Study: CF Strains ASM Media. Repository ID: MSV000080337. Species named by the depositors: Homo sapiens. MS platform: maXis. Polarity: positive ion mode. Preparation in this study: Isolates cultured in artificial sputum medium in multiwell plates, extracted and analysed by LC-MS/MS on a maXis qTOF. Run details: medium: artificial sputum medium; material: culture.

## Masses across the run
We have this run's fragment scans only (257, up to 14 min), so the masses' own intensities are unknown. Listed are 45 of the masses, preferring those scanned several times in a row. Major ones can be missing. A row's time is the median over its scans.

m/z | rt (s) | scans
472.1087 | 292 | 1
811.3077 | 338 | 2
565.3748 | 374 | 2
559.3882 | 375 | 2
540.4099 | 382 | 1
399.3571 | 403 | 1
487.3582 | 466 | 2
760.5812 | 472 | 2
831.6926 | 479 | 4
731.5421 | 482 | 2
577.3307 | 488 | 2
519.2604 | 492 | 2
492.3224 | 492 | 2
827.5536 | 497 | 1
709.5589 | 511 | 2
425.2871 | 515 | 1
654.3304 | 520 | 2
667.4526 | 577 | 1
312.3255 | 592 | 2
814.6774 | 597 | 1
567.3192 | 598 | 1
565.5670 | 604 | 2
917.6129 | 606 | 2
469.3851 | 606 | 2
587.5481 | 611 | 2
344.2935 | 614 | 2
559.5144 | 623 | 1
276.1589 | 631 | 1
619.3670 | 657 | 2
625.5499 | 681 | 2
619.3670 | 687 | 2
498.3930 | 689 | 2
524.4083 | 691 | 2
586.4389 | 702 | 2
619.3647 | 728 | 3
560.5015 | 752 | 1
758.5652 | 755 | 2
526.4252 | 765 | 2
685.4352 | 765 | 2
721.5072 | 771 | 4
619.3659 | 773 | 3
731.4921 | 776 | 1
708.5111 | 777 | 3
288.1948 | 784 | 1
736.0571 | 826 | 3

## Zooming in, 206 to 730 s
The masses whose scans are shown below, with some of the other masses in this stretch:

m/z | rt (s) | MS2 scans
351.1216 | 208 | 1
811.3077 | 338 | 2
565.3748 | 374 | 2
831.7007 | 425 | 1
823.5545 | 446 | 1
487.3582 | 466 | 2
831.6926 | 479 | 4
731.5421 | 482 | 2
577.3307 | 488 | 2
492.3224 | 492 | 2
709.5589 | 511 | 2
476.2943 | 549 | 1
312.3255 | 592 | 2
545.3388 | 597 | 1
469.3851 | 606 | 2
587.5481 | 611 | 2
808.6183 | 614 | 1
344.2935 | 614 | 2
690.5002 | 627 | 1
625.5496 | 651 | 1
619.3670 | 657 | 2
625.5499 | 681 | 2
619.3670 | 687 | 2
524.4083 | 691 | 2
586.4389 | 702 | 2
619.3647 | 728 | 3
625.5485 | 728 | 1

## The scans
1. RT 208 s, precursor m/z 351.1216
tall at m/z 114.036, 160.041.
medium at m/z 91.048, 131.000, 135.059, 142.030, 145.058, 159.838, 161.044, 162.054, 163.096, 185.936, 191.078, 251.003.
Tentative composition C16H20N3O4S+. What was isolated is the M+1 isotope of that ion.

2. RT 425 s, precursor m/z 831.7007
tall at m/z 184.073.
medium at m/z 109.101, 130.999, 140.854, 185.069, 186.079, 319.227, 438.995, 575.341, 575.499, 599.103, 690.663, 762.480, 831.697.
Tentative composition C47H96N2O7P+. This scan alone may not settle the call.

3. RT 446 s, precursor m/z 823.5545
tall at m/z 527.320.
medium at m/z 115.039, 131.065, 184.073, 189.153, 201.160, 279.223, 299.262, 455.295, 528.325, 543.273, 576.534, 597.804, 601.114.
By mass alone: 115.039 C5H7O3+.

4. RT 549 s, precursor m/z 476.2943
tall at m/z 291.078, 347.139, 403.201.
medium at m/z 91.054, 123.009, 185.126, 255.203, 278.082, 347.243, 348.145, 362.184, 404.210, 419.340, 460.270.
By mass alone: 91.054 C7H7+.

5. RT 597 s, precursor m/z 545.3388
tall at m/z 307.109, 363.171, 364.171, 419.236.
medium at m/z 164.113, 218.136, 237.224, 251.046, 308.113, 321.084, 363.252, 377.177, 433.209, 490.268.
Unknown.

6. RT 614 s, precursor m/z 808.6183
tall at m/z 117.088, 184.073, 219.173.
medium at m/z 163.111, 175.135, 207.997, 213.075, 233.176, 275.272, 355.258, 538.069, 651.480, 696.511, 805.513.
Tentative composition C45H88NNaO7P+. This ion alone may not settle the call.
Annotated peaks:
  207.997: C3H8NNaO6P+
  233.176: C12H25O4+

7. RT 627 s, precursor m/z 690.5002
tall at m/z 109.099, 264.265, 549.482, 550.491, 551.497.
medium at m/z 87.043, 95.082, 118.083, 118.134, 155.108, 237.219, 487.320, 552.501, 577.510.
Mass differences fit C2H8NO4P to 549.482. By mass alone: 155.108 C9H15O2+, 118.134 C5H16N3+, 87.043 C4H7O2+.

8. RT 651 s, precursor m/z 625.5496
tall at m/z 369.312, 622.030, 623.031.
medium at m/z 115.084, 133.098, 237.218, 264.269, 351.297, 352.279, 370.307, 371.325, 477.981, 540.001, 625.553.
Tentative composition C37H73N2O5+. This scan alone may not settle the call. Much of the strong signal is not assigned to this ion.

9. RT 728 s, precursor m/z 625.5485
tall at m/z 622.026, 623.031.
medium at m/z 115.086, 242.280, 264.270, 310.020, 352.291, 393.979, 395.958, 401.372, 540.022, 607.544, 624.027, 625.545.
By mass alone: 115.086 C5H11N2O+.

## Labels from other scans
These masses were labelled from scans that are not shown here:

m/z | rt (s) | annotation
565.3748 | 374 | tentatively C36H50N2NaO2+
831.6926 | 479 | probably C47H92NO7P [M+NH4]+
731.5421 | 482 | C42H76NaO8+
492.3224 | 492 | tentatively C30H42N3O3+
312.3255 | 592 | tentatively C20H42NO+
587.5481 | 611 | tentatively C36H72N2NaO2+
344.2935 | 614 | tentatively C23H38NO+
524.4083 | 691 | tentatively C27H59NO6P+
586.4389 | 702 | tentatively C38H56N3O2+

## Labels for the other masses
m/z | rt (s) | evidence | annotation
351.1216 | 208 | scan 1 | perhaps an isotope peak of C16H20N3O4S+
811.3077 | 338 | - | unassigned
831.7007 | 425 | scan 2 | tentatively C47H96N2O7P+
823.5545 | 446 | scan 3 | unassigned
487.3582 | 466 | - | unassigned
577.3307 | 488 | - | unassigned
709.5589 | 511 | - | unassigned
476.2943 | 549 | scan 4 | unassigned
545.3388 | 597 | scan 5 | unassigned
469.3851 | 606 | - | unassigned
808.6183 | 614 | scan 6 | tentatively C45H88NNaO7P+
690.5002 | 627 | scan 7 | unassigned
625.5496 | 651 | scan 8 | tentatively C37H73N2O5+ (the spectrum may be mixed)
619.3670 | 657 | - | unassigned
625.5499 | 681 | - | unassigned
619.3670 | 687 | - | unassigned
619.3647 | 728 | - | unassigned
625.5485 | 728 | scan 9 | unassigned